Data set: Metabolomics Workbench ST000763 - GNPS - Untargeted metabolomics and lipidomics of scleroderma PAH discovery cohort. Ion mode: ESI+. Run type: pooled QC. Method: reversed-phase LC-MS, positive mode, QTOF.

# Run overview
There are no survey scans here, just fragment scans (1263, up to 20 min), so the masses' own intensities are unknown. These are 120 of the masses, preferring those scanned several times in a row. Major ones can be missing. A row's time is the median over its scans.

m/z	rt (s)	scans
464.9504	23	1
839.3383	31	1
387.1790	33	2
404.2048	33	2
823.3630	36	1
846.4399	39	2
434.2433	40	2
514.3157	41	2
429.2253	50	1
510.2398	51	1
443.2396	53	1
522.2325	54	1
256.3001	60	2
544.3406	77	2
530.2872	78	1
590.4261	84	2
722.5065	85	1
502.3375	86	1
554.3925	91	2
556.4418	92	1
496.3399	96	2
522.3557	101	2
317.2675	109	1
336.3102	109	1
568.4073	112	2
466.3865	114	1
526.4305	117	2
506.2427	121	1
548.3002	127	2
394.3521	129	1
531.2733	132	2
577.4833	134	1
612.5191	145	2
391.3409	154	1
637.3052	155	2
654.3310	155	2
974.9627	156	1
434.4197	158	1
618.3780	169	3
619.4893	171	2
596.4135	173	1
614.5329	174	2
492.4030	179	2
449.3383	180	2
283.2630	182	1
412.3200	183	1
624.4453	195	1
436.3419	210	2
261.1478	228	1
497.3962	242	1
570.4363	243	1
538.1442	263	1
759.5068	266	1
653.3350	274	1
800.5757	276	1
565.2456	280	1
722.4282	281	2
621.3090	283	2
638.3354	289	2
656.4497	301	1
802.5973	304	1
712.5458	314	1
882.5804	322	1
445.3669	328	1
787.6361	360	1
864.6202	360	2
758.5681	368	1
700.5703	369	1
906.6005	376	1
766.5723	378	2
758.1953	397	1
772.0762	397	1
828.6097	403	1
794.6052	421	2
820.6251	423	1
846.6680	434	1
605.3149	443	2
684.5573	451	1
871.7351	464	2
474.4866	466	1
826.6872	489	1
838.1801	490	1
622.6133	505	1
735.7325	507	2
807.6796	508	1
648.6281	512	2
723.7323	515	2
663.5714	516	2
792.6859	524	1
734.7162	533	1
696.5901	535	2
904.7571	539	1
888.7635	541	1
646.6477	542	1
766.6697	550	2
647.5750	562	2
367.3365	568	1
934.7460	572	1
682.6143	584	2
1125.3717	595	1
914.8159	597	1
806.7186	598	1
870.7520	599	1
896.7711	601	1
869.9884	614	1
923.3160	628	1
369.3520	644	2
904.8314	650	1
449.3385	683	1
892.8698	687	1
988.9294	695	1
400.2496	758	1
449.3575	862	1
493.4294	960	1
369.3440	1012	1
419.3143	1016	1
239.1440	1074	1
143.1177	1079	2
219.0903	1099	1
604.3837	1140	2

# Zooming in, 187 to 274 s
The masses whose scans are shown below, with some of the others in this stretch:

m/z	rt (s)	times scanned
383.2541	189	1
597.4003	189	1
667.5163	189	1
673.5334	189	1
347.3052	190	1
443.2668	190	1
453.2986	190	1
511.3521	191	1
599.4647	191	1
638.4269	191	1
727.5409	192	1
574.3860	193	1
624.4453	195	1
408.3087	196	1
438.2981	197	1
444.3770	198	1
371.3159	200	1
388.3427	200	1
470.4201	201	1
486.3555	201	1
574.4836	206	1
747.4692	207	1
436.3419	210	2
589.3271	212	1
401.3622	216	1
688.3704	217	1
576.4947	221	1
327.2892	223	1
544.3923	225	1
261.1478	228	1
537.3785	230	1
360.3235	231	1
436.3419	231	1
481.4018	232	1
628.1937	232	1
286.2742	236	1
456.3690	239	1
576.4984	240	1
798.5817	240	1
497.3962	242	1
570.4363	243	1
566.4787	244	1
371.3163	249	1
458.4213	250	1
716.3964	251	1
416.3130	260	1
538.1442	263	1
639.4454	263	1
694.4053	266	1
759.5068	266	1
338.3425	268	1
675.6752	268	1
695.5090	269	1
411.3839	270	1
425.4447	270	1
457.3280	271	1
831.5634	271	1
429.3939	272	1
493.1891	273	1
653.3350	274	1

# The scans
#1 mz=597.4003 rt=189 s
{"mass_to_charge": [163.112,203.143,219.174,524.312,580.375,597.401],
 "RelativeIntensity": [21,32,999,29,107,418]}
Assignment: Mass differences fit NH3 to 580.375. Tentative formulas, best first: C34H53N4O5+, score 0.38. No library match.

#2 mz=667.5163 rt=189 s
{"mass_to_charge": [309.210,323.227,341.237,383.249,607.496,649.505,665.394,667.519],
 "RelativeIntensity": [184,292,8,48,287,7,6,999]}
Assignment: Mass differences fit C2H4O2 to 607.496. Tentative formulas, best first: C38H72N2O5P+, score 0.24. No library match.

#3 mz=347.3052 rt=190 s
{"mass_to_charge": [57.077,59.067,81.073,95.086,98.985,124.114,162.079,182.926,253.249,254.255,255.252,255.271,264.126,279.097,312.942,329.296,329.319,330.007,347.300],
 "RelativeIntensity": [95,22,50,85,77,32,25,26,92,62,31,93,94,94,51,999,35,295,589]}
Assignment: Best ion formula, uncertain: C22H39N2O+.
Peaks: 95.086: C7H11+; 329.296: C22H37N2+ (loss of H2O)

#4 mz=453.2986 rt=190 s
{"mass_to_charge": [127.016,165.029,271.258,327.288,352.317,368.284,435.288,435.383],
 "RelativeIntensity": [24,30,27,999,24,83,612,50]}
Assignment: C22H46O7P+; most likely C22H45O7P as [M+H]+. No structure assigned.
Peaks: 327.288: C20H39O3+ (loss of C2H7O4P); 435.288: C22H44O6P+ (loss of H2O)
Ranked candidates for C22H45O7P [M+H]+: CCCCCCCCCCCCCCCCC(=O)OCC(O)COP(=O)(OC)OC (in silico): 0.15; other: 0.85

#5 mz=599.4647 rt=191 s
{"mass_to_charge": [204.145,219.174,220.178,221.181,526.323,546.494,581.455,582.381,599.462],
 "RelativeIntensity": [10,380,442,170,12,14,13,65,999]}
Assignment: Best ion formula, uncertain: C36H64NaO5+. Another ion of the same compound would help confirm this.

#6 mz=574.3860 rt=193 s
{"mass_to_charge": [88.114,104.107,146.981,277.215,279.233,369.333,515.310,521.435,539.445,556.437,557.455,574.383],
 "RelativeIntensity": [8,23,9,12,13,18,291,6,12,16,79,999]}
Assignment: C28H58NNaO7P+; most likely C28H58NO7P as [M+Na]+. No structure assigned.
Peaks: 104.107: C5H14NO+; 279.233: C18H31O2+; 515.310: C25H49NaO7P+ (loss of C3H9N); 574.383: C28H58NNaO7P+ precursor

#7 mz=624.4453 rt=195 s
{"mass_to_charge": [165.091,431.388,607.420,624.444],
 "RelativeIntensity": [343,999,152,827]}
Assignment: C35H62NO8+; most likely C35H58O8 as [M+NH4]+. No structure assigned. Likely class: Prenol lipids.
Peaks: 165.091: C10H13O2+; 431.388: C29H51O2+ (loss of C6H11NO6); 607.420: C35H59O8+ (loss of NH3); 624.444: C35H62NO8+ precursor
Ranked candidates for C35H58O8 [M+NH4]+: Cc1c(C)c2c(c(C)c1OC1OC(C(=O)O)C(O)C(O)C1O)CCC(C)(CCCC(C)CCCC(C)CCCC(C)C)O2 (in silico): 0.23; other: 0.77

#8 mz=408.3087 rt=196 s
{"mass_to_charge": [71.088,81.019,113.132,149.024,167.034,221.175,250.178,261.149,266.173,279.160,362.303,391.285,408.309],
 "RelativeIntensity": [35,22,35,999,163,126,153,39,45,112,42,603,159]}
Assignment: C24H42NO4+; most likely C24H38O4 as [M+NH4]+. No structure assigned. Likely class: Benzene and substituted derivatives.
Peaks: 149.024: C8H5O3+; 167.034: C8H7O4+; 221.175: C11H25O4+ (loss of C13H17N); 279.160: C16H23O4+ (loss of C8H19N); 362.303: C23H40NO2+ (loss of CH2O2); 391.285: C24H39O4+ (loss of NH3); 408.309: C24H42NO4+ precursor

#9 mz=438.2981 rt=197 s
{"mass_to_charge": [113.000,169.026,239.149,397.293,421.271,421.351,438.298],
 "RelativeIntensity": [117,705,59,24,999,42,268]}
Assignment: Mass differences fit NH3 to 421.271. Tentative formulas, best first: C21H45NO6P+, score 0.80. Assuming C21H45NO6P+: assigned ions: 421.271 C21H42O6P+, 169.026 C4H10O5P+, 113.000 CH6O4P+. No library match.

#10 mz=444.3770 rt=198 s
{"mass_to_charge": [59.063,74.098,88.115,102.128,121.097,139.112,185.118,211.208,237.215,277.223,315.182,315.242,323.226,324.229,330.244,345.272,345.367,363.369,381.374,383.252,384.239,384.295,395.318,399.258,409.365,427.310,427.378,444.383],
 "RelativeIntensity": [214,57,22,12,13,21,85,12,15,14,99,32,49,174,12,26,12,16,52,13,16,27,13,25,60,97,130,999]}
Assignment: Small ions: 121.097 C4H13N2O2+, 102.128 C6H16N+, 74.098 C4H12N+. Formula: undetermined. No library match.

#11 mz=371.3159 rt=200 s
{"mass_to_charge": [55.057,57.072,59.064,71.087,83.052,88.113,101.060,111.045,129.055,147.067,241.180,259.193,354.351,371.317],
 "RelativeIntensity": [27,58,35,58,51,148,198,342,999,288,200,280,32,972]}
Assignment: Composition C22H43O4+; not identified further. This scan alone may not settle the call.
Peaks: 101.060: C5H9O2+; 111.045: C6H7O2+; 129.055: C6H9O3+; 241.180: C14H25O3+ (loss of C8H18O); 371.317: C22H43O4+ precursor

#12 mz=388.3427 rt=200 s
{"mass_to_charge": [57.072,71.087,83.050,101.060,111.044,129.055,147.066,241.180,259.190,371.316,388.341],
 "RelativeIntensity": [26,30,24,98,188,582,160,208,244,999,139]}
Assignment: Composition C22H46NO4+; not identified further.
Peaks: 101.060: C5H9O2+; 111.044: C6H7O2+; 129.055: C6H9O3+; 147.066: C6H11O4+; 259.190: C14H27O4+ (loss of C8H19N); 371.316: C22H43O4+ (loss of NH3); 388.341: C22H46NO4+ precursor

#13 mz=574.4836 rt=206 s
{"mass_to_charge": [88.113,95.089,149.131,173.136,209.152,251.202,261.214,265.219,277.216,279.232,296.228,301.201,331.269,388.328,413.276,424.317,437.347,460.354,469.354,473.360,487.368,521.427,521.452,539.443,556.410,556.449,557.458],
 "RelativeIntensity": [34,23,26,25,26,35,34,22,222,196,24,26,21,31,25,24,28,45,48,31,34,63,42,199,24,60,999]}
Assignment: Composition C36H64NO4+; not identified further.
Peaks: 277.216: C18H29O2+; 279.232: C18H31O2+; 539.443: C36H59O3+ (loss of H2O + NH3); 557.458: C36H61O4+ (loss of NH3)

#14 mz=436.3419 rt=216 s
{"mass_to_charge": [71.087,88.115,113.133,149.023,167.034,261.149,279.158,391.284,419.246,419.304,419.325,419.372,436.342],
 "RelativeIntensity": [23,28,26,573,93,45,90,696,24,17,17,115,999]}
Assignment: C26H46NO4+; most likely C26H42O4 as [M+NH4]+. No structure assigned.
Peaks: 149.023: C8H5O3+; 167.034: C8H7O4+; 279.158: C16H23O4+ (loss of C10H23N); 391.284: C24H39O4+ (loss of C2H7N); 436.342: C26H46NO4+ precursor

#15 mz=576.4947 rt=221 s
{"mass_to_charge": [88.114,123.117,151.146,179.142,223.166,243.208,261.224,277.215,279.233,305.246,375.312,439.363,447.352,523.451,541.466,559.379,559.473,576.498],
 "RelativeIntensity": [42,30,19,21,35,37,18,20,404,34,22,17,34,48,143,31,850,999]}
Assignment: C36H66NO4+; most likely C36H62O4 as [M+NH4]+. No structure assigned.
Peaks: 279.233: C18H31O2+; 305.246: C20H33O2+; 523.451: C36H59O2+ (loss of 2 H2O + NH3); 541.466: C36H61O3+ (loss of H2O + NH3); 559.473: C36H63O4+ (loss of NH3); 576.498: C36H66NO4+ precursor

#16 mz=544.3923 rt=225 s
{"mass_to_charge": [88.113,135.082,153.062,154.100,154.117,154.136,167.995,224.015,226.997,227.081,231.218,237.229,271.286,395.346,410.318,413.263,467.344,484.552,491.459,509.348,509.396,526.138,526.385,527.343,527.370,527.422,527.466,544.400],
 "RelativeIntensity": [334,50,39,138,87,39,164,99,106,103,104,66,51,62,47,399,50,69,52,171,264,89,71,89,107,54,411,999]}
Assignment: Mass differences fit H2O to 526.385. Small ions: 88.113 C5H14N+. Formula: undetermined. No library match.

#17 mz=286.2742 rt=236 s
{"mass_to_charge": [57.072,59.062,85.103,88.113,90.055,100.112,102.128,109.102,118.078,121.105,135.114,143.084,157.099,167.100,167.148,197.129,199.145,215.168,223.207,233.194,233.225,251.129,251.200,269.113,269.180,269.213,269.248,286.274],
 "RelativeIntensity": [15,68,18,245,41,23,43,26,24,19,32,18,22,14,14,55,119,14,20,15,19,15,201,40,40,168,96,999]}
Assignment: C17H36NO2+; most likely C17H35NO2 as [M+H]+. No structure assigned.

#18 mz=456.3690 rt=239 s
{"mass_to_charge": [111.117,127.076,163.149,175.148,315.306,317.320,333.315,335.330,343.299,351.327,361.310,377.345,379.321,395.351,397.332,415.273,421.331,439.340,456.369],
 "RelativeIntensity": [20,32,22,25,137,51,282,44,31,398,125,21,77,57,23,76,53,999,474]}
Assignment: C26H50NO5+; most likely C26H46O5 as [M+NH4]+. No structure assigned. Likely class: Fatty Acyls.
Peaks: 315.306: C23H39+; 317.320: C23H41+ (loss of C3H9NO5); 333.315: C23H41O+ (loss of C3H9NO4); 335.330: C23H43O+ (loss of C3H7NO4); 351.327: C23H43O2+ (loss of C3H7NO3); 361.310: C24H41O2+; 379.321: C24H43O3+ (loss of C2H7NO2); 395.351: C25H47O3+ (loss of CH3NO2); 421.331: C26H45O4+ (loss of H2O + NH3); 439.340: C26H47O5+ (loss of NH3); 456.369: C26H50NO5+ precursor
Ranked candidates for C26H46O5 [M+NH4]+: CCCCCCCCCCCCCCCCCC=C1CC(CO)(COC(C)=O)OC1=O: 0.46; other: 0.54

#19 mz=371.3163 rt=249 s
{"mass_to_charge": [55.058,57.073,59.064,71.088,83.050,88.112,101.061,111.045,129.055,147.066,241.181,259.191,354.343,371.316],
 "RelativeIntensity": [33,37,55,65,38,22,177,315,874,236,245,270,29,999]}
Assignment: [M+H]+ of Di(2-ethylhexyl) adipate (C22H42O4); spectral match. CCCCC(CC)COC(=O)CCCCC(=O)OCC(CC)CCCC.
Peaks: 101.061: C5H9O2+; 111.045: C6H7O2+; 129.055: C6H9O3+; 147.066: C6H11O4+; 241.181: C14H25O3+ (loss of C8H18O); 259.191: C14H27O4+ (loss of C8H16); 371.316: C22H43O4+ precursor

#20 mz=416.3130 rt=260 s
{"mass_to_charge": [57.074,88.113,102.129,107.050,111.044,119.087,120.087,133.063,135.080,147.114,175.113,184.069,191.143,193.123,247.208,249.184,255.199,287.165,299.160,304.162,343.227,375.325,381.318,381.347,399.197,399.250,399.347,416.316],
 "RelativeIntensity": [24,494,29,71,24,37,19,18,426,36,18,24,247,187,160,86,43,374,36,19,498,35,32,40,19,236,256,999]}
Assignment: Composition C26H42NO3+; not identified further.
Peaks: 107.050: C7H7O+; 111.044: C6H7O2+; 135.080: C9H11O+; 191.143: C13H19O+; 193.123: C12H17O2+; 249.184: C16H25O2+ (loss of C10H17NO); 287.165: C18H23O3+ (loss of C8H19N); 343.227: C22H31O3+ (loss of C4H11N); 416.316: C26H42NO3+ precursor
Ranked candidates for C26H38O3 [M+NH4]+: CC(C)(C)c1ccc(OCCCOCCCOc2ccc(C(C)(C)C)cc2)cc1 (in silico): 0.11; other: 0.89

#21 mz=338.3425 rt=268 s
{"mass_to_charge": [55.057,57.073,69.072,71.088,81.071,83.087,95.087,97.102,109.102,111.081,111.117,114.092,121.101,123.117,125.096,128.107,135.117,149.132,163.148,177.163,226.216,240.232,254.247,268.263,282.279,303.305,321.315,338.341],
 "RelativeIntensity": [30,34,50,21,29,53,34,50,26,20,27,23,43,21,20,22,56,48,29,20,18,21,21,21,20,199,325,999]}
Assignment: Composition C22H44NO+; not identified further.
Peaks: 97.102: C7H13+; 109.102: C8H13+; 111.081: C7H11O+; 111.117: C8H15+; 114.092: C6H12NO+; 121.101: C9H13+; 123.117: C9H15+; 125.096: C8H13O+; 128.107: C7H14NO+; 135.117: C10H15+; 149.132: C11H17+; 163.148: C12H19+; 177.163: C13H21+; 226.216: C14H28NO+ (loss of C8H16); 240.232: C15H30NO+ (loss of C7H14); 254.247: C16H32NO+ (loss of C6H12); 268.263: C17H34NO+ (loss of C5H10); 282.279: C18H36NO+ (loss of C4H8); 303.305: C22H39+ (loss of H2O + NH3); 321.315: C22H41O+ (loss of NH3); 338.341: C22H44NO+ precursor

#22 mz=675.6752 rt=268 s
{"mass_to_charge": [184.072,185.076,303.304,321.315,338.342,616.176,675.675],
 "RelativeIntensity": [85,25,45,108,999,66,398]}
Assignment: Composition C44H87N2O2+; not identified further.
Peaks: 303.304: C22H39+; 321.315: C22H41O+; 338.342: C22H44NO+; 675.675: C44H87N2O2+ precursor

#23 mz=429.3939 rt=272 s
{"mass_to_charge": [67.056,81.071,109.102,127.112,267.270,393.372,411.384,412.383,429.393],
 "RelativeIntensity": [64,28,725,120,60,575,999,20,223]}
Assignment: C26H53O4+; most likely C26H52O4 as [M+H]+. No structure assigned.
Peaks: 109.102: C8H13+; 127.112: C8H15O+; 267.270: C18H35O+ (loss of C8H18O3); 393.372: C26H49O2+ (loss of 2 H2O); 411.384: C26H51O3+ (loss of H2O); 429.393: C26H53O4+ precursor

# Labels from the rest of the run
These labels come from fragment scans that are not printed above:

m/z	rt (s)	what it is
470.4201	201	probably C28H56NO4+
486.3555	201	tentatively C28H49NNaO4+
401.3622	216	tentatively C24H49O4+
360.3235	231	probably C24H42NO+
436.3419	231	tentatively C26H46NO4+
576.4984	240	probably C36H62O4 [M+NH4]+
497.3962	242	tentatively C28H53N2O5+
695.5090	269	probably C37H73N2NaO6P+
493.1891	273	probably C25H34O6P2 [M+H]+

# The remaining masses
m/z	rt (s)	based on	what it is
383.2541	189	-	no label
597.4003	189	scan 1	no label
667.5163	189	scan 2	no label
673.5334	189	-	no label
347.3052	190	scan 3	tentatively C22H39N2O+
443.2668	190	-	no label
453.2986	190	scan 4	probably C22H45O7P [M+H]+
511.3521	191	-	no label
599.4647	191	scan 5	tentatively C36H64NaO5+
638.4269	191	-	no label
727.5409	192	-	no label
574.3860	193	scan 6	probably C28H58NO7P [M+Na]+
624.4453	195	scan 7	probably C35H58O8 [M+NH4]+
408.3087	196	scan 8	probably C24H38O4 [M+NH4]+
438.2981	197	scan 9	no label
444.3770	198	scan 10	no label
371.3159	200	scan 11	probably C22H43O4+
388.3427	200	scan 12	C22H46NO4+
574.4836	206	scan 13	C36H64NO4+
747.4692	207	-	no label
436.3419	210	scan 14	probably C26H42O4 [M+NH4]+
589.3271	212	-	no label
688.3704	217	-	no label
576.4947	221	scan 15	probably C36H62O4 [M+NH4]+
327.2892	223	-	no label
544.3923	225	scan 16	no label
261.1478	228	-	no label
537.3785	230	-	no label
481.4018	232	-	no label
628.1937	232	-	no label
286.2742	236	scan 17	probably C17H35NO2 [M+H]+
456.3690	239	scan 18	probably C26H46O5 [M+NH4]+
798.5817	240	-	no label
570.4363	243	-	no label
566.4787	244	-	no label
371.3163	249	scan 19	putatively Di(2-ethylhexyl) adipate, C22H42O4 [M+H]+, usually a lab contaminant
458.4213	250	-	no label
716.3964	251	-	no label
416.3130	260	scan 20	C26H42NO3+
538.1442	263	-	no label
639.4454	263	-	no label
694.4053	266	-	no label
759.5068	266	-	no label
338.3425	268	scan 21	C22H44NO+
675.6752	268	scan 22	C44H87N2O2+
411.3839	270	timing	probably [M+H-H2O]+ of the molecule that gives 429.3939 (C26H52O4)
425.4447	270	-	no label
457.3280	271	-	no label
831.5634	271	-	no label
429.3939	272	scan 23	probably C26H52O4 [M+H]+
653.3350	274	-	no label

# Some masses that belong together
- At 272 s, 2 masses probably come from one molecule, C26H52O4: 429.3939 [M+H]+ and 411.3839 [M+H-H2O]+.